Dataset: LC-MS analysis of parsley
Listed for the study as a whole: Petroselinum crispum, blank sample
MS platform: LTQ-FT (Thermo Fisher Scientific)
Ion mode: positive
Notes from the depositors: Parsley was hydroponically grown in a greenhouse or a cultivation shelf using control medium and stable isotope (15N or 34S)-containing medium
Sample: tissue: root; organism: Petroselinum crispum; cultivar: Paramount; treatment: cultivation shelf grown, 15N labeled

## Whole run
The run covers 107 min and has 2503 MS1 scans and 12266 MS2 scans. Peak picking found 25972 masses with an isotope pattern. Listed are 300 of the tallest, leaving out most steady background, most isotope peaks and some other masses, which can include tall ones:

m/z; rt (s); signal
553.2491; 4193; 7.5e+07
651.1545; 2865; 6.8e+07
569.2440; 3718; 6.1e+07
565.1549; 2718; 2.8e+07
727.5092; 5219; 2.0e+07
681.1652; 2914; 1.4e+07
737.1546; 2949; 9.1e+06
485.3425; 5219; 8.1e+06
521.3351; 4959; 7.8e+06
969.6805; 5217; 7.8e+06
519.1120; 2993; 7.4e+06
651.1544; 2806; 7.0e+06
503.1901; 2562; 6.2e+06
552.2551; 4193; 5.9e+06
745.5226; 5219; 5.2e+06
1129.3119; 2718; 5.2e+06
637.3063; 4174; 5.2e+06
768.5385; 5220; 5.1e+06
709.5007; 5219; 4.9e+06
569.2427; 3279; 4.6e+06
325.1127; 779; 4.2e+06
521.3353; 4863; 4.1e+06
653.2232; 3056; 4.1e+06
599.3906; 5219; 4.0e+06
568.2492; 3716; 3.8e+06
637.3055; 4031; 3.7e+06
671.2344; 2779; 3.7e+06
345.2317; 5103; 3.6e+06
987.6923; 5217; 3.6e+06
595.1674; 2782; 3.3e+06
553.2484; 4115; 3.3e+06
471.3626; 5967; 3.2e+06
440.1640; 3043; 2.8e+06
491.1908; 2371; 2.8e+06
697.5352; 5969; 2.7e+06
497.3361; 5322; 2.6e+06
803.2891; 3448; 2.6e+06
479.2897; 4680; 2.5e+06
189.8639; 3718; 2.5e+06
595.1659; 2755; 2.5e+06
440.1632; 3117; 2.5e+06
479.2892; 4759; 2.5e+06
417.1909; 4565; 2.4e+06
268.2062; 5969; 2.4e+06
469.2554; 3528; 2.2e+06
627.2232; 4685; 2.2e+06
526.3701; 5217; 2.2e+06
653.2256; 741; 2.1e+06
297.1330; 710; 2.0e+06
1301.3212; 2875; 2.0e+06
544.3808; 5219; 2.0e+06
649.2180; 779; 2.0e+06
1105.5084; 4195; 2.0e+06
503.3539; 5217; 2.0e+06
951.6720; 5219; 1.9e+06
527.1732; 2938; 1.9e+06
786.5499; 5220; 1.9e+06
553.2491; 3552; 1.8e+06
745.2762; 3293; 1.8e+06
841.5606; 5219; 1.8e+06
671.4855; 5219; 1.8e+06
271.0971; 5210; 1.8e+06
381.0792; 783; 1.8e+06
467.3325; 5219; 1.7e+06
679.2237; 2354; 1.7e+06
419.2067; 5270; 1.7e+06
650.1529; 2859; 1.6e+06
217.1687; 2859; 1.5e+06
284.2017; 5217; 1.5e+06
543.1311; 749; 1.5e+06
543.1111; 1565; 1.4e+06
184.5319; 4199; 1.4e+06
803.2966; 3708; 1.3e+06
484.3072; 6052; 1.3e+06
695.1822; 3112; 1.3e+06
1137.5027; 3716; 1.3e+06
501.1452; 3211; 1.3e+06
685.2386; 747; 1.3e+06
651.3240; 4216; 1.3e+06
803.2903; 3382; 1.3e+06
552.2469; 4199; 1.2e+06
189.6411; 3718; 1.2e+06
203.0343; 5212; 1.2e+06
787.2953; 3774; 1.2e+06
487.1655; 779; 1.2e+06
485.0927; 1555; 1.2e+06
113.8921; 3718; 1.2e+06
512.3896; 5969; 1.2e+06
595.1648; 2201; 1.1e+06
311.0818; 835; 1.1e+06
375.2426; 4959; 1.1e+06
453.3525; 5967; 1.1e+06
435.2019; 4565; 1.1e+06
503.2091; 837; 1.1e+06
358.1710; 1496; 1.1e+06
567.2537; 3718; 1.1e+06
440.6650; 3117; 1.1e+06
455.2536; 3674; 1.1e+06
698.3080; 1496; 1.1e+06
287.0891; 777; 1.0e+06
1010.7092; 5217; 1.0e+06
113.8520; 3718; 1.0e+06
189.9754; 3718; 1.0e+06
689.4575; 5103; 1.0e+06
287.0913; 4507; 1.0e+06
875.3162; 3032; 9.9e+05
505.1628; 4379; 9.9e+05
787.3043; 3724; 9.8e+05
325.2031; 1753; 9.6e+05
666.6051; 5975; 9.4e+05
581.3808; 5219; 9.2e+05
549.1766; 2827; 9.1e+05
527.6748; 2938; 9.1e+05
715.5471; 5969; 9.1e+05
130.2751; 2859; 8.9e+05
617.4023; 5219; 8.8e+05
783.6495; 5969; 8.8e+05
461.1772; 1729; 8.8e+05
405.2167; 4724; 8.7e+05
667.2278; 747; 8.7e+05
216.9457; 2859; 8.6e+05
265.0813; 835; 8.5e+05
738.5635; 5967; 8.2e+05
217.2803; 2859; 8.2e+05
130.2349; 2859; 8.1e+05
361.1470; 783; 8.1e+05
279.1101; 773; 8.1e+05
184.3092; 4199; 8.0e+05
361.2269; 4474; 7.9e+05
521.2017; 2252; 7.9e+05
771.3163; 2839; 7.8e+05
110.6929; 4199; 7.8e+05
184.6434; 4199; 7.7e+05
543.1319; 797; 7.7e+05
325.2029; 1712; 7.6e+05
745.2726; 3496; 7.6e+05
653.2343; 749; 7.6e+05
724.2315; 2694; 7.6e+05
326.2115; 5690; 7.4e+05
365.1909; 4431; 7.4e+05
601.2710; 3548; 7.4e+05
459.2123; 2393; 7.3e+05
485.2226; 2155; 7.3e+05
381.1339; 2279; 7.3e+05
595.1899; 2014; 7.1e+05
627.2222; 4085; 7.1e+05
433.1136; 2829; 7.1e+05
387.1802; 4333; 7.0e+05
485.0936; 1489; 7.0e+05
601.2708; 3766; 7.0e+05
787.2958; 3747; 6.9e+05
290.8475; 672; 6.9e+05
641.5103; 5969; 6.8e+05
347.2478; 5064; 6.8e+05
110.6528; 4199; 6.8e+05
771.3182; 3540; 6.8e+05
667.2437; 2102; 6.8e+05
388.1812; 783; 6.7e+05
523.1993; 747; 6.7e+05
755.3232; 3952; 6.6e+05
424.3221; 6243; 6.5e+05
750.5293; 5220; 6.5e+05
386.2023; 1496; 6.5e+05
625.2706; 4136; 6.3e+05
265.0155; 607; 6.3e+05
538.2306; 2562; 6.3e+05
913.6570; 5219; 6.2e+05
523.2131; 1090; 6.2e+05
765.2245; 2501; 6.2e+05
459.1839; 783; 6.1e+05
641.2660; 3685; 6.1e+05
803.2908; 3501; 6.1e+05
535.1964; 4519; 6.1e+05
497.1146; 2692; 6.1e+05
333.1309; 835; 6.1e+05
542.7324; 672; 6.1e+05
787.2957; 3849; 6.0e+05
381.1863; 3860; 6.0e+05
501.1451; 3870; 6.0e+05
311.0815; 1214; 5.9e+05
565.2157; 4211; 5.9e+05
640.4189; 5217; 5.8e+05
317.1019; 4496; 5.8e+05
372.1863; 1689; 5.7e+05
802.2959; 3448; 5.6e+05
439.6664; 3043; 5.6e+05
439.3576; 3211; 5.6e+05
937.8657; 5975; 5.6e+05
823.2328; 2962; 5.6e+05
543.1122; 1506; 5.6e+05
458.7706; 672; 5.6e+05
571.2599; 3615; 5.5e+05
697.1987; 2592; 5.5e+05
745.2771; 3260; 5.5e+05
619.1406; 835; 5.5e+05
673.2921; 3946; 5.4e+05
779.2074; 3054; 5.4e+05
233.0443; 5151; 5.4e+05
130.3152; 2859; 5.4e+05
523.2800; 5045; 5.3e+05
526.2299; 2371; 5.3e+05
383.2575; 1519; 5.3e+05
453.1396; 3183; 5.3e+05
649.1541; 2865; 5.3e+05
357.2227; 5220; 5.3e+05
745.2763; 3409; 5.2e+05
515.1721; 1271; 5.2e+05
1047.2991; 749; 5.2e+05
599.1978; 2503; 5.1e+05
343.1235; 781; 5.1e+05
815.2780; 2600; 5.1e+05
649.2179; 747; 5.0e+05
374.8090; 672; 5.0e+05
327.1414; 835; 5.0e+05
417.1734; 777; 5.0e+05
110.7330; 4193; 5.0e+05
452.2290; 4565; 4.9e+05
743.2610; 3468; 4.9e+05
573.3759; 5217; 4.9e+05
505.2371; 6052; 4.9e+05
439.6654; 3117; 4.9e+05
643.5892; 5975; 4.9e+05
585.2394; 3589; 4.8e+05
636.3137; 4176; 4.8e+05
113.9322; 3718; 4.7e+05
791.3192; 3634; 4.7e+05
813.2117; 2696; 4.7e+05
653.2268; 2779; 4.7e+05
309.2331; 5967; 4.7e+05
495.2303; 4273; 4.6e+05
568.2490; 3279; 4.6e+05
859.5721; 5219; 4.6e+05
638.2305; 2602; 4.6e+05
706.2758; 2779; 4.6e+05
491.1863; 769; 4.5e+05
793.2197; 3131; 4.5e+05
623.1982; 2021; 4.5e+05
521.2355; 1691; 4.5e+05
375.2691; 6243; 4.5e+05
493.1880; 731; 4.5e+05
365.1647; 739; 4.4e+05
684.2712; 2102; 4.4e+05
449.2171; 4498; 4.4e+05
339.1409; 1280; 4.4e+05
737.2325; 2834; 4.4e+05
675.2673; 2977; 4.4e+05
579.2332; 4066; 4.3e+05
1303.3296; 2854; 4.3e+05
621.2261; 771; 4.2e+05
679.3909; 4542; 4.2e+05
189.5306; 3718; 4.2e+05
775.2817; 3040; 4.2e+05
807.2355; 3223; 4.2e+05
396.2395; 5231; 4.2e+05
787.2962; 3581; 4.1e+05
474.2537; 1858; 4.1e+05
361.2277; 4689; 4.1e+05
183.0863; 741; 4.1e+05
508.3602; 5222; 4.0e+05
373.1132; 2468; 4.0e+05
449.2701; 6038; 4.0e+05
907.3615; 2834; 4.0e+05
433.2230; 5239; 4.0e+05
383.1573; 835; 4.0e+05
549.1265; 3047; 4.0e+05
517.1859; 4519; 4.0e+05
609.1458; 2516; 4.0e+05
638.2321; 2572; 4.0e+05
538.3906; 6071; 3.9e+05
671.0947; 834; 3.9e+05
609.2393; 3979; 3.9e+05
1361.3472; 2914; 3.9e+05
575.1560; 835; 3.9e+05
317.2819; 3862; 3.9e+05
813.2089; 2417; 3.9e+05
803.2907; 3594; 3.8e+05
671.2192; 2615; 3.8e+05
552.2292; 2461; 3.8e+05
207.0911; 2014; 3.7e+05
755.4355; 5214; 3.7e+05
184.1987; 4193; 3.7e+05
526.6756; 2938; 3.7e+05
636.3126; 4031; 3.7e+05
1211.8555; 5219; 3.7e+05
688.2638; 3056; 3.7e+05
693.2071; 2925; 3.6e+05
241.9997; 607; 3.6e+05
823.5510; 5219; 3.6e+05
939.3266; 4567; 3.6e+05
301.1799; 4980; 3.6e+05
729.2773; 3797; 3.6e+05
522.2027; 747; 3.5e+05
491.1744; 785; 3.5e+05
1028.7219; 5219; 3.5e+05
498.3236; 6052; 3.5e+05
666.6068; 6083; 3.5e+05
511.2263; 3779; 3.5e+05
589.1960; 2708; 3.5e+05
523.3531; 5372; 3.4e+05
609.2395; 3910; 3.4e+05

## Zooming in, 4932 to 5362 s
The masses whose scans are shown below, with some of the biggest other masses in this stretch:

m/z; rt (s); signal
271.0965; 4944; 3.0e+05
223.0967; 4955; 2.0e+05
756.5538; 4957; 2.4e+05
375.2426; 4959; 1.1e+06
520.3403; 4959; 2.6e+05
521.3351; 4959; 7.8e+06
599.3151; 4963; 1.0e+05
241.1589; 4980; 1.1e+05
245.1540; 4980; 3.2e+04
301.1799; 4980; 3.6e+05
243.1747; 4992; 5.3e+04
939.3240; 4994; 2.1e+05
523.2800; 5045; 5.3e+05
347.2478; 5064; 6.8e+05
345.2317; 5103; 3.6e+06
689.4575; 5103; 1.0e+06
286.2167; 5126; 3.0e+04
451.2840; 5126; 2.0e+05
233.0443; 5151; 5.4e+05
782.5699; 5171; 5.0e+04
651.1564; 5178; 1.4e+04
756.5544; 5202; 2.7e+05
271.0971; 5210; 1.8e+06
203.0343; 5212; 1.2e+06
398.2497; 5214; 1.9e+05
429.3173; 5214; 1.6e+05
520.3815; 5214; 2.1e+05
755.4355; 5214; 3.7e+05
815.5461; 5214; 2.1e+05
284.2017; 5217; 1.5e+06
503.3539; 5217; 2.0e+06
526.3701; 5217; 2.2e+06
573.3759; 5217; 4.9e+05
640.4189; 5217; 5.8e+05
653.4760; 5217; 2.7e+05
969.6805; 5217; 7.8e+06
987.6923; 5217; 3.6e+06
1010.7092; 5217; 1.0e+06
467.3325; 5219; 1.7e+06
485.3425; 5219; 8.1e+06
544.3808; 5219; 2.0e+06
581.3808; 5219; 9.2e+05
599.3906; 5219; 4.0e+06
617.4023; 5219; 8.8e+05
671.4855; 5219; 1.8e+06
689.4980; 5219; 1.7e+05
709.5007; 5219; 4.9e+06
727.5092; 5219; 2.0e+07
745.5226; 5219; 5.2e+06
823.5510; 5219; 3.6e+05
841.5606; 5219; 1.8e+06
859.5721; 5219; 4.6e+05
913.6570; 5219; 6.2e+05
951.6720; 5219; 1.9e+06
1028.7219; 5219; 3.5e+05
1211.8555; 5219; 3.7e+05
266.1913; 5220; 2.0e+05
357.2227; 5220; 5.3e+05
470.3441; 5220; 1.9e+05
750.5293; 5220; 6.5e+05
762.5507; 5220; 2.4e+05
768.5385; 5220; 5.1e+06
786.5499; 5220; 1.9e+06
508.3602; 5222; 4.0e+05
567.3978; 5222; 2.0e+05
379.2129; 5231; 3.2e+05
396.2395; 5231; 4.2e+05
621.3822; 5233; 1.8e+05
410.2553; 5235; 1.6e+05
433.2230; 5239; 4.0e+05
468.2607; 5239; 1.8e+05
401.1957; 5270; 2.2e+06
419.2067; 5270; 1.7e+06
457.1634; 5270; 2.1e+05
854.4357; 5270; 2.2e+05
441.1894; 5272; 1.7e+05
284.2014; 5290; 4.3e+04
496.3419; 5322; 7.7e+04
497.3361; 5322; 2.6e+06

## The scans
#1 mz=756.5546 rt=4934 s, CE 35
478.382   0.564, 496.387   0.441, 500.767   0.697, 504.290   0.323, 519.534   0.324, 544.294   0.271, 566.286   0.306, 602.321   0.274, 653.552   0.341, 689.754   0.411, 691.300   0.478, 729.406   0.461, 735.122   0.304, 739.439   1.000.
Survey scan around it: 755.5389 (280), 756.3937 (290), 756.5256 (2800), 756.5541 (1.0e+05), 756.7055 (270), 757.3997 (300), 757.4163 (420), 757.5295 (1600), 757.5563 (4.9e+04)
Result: Ion formula probably C42H79NO8P+. Much of the strong signal is not assigned to this ion.

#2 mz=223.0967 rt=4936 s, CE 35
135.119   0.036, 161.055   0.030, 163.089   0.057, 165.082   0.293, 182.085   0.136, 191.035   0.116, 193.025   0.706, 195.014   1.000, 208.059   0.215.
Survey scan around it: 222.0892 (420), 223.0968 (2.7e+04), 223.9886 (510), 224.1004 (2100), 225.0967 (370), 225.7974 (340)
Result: Ion formula probably C12H15O4+. This spectrum alone may not be enough to confirm it. Much of the strong signal is not assigned to this ion.

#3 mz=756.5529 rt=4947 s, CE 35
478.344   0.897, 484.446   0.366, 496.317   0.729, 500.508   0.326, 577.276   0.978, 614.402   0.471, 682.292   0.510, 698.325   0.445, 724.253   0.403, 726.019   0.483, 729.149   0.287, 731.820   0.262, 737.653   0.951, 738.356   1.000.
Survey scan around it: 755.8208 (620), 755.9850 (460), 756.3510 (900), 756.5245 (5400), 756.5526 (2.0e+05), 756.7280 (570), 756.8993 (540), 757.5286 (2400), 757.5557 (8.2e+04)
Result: Ion formula probably C42H79NO8P+. Much of the strong signal is not assigned to this ion.

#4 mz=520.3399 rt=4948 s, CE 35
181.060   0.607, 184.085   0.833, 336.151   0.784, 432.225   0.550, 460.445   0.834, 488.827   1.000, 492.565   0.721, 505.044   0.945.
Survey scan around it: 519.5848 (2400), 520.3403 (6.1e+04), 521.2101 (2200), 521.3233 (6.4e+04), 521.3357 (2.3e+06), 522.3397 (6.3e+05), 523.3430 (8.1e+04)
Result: Ion formula probably C26H51NO7P+. This scan alone may not settle the call. Much of the strong signal is not assigned to this ion.

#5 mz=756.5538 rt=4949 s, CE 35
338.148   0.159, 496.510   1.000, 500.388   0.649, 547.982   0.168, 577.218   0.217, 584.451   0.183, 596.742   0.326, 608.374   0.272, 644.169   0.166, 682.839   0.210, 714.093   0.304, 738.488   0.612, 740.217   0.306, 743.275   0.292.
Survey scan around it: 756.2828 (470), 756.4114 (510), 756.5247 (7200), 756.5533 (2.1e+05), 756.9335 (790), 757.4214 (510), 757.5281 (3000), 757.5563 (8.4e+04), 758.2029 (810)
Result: A weak lead: PC 34:3, C42H78NO8P, [M+H]+. Much of the strong signal is not assigned to this ion.

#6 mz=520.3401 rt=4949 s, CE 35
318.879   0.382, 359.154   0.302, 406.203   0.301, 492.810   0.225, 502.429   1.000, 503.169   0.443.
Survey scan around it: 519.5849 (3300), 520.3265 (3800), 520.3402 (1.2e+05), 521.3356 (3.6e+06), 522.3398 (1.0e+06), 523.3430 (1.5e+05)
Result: Ion formula probably C26H51NO7P+. This scan alone may not settle the call. Much of the strong signal is not assigned to this ion.

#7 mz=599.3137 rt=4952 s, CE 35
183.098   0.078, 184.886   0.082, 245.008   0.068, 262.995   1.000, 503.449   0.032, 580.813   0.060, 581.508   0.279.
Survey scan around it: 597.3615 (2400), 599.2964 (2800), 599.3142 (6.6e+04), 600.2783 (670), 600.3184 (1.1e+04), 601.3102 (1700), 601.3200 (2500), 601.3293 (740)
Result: Tentative formulas, best first: C33H47N2O6S+, score 0.09. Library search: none.

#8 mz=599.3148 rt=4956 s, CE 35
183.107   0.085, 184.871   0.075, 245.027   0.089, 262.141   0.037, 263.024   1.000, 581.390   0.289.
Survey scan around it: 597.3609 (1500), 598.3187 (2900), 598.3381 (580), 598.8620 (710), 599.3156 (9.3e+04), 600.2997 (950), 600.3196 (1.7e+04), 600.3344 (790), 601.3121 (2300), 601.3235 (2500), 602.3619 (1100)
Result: Tentative formulas, best first: C33H47N2O6S+, score 0.21. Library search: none.

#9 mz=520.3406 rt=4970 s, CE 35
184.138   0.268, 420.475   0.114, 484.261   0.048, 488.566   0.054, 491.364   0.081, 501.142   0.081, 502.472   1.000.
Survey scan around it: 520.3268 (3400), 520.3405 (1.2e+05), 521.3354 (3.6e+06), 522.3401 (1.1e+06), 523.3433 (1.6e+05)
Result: Ion formula probably C26H51NO7P+. This scan alone may not settle the call. Much of the strong signal is not assigned to this ion.

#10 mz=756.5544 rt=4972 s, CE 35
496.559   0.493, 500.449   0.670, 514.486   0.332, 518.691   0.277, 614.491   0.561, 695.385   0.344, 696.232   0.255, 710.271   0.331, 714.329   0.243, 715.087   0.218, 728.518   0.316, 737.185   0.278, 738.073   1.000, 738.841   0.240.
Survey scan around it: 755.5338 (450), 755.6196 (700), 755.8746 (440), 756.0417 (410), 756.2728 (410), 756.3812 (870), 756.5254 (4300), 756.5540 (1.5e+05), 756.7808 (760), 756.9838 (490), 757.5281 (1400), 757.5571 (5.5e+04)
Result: Ion formula probably C42H79NO8P+. Much of the strong signal is not assigned to this ion.

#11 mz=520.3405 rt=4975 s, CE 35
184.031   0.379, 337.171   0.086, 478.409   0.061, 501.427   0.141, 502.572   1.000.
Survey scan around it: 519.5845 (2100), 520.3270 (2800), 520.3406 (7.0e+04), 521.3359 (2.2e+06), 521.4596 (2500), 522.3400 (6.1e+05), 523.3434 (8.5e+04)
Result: Ion formula probably C26H51NO7P+. This scan alone may not settle the call. Much of the strong signal is not assigned to this ion.

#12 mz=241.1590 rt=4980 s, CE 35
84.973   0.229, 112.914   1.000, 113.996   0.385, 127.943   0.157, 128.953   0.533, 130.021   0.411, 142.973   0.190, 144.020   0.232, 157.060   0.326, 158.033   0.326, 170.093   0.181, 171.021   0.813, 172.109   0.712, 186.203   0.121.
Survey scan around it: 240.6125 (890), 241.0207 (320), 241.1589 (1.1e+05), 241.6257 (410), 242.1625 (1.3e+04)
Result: Formula: undetermined. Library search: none.

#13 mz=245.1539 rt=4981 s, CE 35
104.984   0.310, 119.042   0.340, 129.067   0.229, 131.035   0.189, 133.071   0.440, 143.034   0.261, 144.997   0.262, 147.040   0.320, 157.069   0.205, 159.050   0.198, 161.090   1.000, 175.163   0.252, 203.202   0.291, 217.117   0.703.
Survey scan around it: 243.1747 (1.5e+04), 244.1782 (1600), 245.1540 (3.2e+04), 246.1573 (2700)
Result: Formula: undetermined. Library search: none.

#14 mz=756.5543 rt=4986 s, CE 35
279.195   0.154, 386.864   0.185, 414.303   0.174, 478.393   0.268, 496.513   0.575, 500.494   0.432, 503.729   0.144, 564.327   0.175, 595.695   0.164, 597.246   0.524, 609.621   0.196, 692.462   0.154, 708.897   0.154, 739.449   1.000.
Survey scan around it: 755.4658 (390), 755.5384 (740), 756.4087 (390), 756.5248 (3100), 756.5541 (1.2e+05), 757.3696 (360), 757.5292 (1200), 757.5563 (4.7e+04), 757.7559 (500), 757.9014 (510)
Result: Ion formula probably C42H79NO8P+. Much of the strong signal is not assigned to this ion.

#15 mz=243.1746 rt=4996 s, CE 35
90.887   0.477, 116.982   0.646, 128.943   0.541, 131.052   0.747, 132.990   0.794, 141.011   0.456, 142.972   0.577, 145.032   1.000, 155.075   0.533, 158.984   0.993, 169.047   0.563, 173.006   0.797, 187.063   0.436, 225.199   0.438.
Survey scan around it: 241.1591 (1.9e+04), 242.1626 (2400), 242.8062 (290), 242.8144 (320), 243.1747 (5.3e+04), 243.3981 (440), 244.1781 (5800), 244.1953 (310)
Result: Formula: undetermined. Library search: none.

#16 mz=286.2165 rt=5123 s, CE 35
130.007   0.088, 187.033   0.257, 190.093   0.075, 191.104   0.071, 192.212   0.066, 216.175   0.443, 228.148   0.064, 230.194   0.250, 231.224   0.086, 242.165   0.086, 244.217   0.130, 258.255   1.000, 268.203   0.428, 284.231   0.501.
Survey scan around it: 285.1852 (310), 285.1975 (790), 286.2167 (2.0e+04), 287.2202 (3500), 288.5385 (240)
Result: Ion formula probably C19H28NO+. Much of the strong signal is not assigned to this ion.

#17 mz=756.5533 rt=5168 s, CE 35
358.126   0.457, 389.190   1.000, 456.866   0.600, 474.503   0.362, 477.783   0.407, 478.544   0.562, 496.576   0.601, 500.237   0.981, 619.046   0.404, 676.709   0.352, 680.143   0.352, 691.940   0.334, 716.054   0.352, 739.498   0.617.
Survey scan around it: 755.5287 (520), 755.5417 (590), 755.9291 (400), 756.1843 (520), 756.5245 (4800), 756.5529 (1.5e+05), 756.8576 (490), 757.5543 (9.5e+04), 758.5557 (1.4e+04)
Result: Ion formula probably C42H79NO8P+. Much of the strong signal is not assigned to this ion.

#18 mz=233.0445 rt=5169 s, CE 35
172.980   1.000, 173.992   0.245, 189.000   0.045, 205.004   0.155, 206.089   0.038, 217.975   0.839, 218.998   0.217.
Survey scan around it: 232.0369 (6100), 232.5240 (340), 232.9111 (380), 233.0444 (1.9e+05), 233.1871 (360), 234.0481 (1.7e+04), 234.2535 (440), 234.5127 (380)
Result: Likely inorganic or metal-containing ion. This scan alone may not settle the call. (p = 0.78)

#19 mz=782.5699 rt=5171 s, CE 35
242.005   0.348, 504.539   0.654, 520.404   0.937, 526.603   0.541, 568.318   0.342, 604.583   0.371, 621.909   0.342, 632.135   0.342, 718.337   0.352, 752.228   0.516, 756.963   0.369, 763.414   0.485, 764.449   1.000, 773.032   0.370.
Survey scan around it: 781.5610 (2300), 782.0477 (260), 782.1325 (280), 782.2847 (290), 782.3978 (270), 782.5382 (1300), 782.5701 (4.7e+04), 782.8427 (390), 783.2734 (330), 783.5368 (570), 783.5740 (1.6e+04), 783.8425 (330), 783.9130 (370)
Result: Ion formula probably C44H81NO8P+. Much of the strong signal is not assigned to this ion.

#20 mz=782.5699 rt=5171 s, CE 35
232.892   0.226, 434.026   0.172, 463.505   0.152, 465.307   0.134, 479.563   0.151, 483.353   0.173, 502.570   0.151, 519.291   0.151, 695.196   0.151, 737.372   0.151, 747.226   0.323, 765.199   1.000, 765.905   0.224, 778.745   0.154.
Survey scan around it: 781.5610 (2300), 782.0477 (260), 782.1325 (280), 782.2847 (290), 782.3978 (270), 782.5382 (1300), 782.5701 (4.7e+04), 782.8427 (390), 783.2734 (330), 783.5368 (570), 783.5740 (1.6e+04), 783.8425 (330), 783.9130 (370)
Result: Ion formula probably C44H81NO8P+. This scan alone may not settle the call. Much of the strong signal is not assigned to this ion.

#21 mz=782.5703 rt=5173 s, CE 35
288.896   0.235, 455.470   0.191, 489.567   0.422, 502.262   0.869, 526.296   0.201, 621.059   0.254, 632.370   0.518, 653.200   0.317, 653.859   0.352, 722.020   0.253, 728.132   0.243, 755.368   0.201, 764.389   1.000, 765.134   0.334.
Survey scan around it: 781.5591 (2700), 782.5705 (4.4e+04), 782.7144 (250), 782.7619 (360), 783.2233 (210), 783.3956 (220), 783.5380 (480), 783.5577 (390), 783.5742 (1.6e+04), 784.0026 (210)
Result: Ion formula probably C44H81NO8P+. Much of the strong signal is not assigned to this ion.

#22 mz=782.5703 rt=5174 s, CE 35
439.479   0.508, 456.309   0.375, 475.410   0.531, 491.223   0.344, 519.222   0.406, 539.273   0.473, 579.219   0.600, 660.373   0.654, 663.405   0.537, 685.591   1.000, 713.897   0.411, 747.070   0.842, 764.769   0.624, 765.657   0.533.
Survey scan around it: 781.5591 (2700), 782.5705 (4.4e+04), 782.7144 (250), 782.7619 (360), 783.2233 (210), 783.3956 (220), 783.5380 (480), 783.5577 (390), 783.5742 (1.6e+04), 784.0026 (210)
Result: Ion formula probably C44H81NO8P+. This scan alone may not settle the call. Much of the strong signal is not assigned to this ion.

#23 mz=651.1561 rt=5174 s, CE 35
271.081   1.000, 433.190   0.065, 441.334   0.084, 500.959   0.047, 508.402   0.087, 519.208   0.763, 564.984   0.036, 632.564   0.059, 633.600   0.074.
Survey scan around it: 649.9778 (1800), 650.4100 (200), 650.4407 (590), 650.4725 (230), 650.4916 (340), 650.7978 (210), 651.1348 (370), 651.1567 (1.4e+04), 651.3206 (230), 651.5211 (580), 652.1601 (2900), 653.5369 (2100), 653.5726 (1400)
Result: Tentative formulas, best first: C26H35O17S+, score 0.12. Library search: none.

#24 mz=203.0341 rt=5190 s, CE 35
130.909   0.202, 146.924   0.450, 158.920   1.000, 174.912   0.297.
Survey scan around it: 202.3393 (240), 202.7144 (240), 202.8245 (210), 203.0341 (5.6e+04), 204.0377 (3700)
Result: Likely inorganic or metal-containing ion. (p = 0.65)

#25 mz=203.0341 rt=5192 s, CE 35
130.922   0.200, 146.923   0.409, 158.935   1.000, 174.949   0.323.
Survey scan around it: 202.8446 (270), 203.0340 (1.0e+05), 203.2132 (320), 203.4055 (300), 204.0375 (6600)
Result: Likely inorganic or metal-containing ion. (p = 0.65)

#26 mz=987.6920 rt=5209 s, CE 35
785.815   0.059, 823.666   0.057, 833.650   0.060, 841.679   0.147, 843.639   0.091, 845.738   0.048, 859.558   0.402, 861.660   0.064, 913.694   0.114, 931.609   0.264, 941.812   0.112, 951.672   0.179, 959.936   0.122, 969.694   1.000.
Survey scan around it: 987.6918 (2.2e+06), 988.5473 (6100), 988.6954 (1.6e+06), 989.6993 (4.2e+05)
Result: Neutral losses: 2 H2O to 951.672, C2H2O3 to 913.694. Formula: undetermined. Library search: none.

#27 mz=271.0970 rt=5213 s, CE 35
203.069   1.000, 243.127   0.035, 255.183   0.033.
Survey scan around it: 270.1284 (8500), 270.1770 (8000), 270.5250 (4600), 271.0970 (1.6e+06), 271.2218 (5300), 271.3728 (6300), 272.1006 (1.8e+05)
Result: Tentative formulas, best first: C16H15O4+, score 0.58. Top candidate: [M+H]+ of C16H14O4. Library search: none.

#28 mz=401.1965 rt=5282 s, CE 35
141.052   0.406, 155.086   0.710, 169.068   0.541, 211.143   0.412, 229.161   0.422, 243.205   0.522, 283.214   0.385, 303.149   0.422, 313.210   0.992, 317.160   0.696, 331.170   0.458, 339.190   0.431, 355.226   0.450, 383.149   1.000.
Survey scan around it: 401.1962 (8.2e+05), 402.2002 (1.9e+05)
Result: Formula: undetermined. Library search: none.

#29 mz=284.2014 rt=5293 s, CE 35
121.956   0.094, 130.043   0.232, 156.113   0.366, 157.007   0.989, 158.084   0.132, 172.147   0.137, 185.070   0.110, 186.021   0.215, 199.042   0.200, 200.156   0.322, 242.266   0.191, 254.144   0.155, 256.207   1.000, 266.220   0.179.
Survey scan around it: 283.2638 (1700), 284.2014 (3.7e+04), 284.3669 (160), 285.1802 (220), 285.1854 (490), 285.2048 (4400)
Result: Neutral losses: CO to 256.207. Formula: undetermined. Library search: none.

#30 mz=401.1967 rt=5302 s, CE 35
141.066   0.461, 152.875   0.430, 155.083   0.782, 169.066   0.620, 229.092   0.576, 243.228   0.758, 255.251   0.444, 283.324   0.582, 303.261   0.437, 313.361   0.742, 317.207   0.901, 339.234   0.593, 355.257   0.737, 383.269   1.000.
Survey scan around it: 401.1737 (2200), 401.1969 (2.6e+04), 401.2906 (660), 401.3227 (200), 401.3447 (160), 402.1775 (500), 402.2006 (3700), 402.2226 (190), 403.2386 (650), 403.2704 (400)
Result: Formula: undetermined. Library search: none.

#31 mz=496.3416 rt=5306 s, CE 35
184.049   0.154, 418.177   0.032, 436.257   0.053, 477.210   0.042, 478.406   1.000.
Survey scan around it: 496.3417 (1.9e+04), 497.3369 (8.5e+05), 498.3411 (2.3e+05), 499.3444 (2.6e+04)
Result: Ion formula probably C24H51NO7P+. This scan alone may not settle the call. Much of the strong signal is not assigned to this ion.

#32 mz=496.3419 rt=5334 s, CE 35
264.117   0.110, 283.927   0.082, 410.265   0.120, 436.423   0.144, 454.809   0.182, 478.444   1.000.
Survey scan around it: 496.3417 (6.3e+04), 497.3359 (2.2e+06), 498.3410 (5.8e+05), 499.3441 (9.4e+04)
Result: Ion formula probably C24H51NO7P+. This scan alone may not settle the call. Much of the strong signal is not assigned to this ion.

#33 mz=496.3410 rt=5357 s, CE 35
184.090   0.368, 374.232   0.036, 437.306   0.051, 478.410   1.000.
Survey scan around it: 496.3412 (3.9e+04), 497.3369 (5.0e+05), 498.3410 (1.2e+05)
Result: Ion formula probably C24H51NO7P+. This scan alone may not settle the call. Much of the strong signal is not assigned to this ion.

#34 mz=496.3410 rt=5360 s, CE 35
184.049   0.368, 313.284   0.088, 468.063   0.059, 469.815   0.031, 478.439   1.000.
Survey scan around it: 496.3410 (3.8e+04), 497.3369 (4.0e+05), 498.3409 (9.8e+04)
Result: Ion formula probably C24H51NO7P+. This scan alone may not settle the call. Much of the strong signal is not assigned to this ion.

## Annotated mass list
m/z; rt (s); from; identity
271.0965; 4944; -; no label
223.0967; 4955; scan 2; tentatively C12H15O4+ (the spectrum may be mixed)
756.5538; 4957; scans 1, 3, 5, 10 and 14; tentatively PC 34:3, C42H78NO8P [M+H]+ (the spectrum may be mixed)
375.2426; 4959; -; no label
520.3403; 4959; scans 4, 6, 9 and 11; tentatively C26H51NO7P+ (the spectrum may be mixed)
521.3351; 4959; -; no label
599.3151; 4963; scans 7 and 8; no label
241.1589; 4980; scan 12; no label
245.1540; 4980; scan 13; no label
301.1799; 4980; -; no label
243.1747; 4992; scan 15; no label
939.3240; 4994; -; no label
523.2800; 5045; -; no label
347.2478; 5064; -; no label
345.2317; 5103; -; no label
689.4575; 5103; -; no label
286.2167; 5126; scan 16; tentatively C19H28NO+ (the spectrum may be mixed)
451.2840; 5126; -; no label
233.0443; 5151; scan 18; probably an inorganic or metal-containing ion
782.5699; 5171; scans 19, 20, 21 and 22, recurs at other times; tentatively C44H81NO8P+ (the spectrum may be mixed) (perhaps background, or a peak's tail)
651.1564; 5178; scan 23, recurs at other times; no label (perhaps background, or a peak's tail)
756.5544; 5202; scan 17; tentatively C42H79NO8P+ (the spectrum may be mixed)
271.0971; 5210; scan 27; no label
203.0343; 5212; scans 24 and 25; probably an inorganic or metal-containing ion
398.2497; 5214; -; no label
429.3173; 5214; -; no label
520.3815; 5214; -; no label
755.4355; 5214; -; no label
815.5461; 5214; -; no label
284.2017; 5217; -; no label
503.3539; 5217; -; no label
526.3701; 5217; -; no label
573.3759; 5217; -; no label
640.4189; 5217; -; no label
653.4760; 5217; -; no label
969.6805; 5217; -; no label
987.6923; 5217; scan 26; no label
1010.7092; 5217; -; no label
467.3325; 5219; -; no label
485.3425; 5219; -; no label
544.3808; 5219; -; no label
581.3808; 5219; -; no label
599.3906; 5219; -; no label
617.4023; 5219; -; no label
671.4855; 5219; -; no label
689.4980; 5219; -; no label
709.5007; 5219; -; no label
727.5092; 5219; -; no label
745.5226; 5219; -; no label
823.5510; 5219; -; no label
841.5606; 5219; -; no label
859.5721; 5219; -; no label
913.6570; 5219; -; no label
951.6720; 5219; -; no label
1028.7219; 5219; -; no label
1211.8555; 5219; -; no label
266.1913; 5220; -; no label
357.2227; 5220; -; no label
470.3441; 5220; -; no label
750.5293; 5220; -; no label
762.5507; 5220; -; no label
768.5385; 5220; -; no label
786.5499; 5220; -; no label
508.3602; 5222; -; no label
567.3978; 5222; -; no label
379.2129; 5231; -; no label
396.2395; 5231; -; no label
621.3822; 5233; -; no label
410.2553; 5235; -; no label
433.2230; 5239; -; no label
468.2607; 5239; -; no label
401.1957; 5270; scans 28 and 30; no label
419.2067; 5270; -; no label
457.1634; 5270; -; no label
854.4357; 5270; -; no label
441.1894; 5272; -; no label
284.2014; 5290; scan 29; no label
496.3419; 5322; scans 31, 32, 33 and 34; tentatively C24H51NO7P+ (the spectrum may be mixed)
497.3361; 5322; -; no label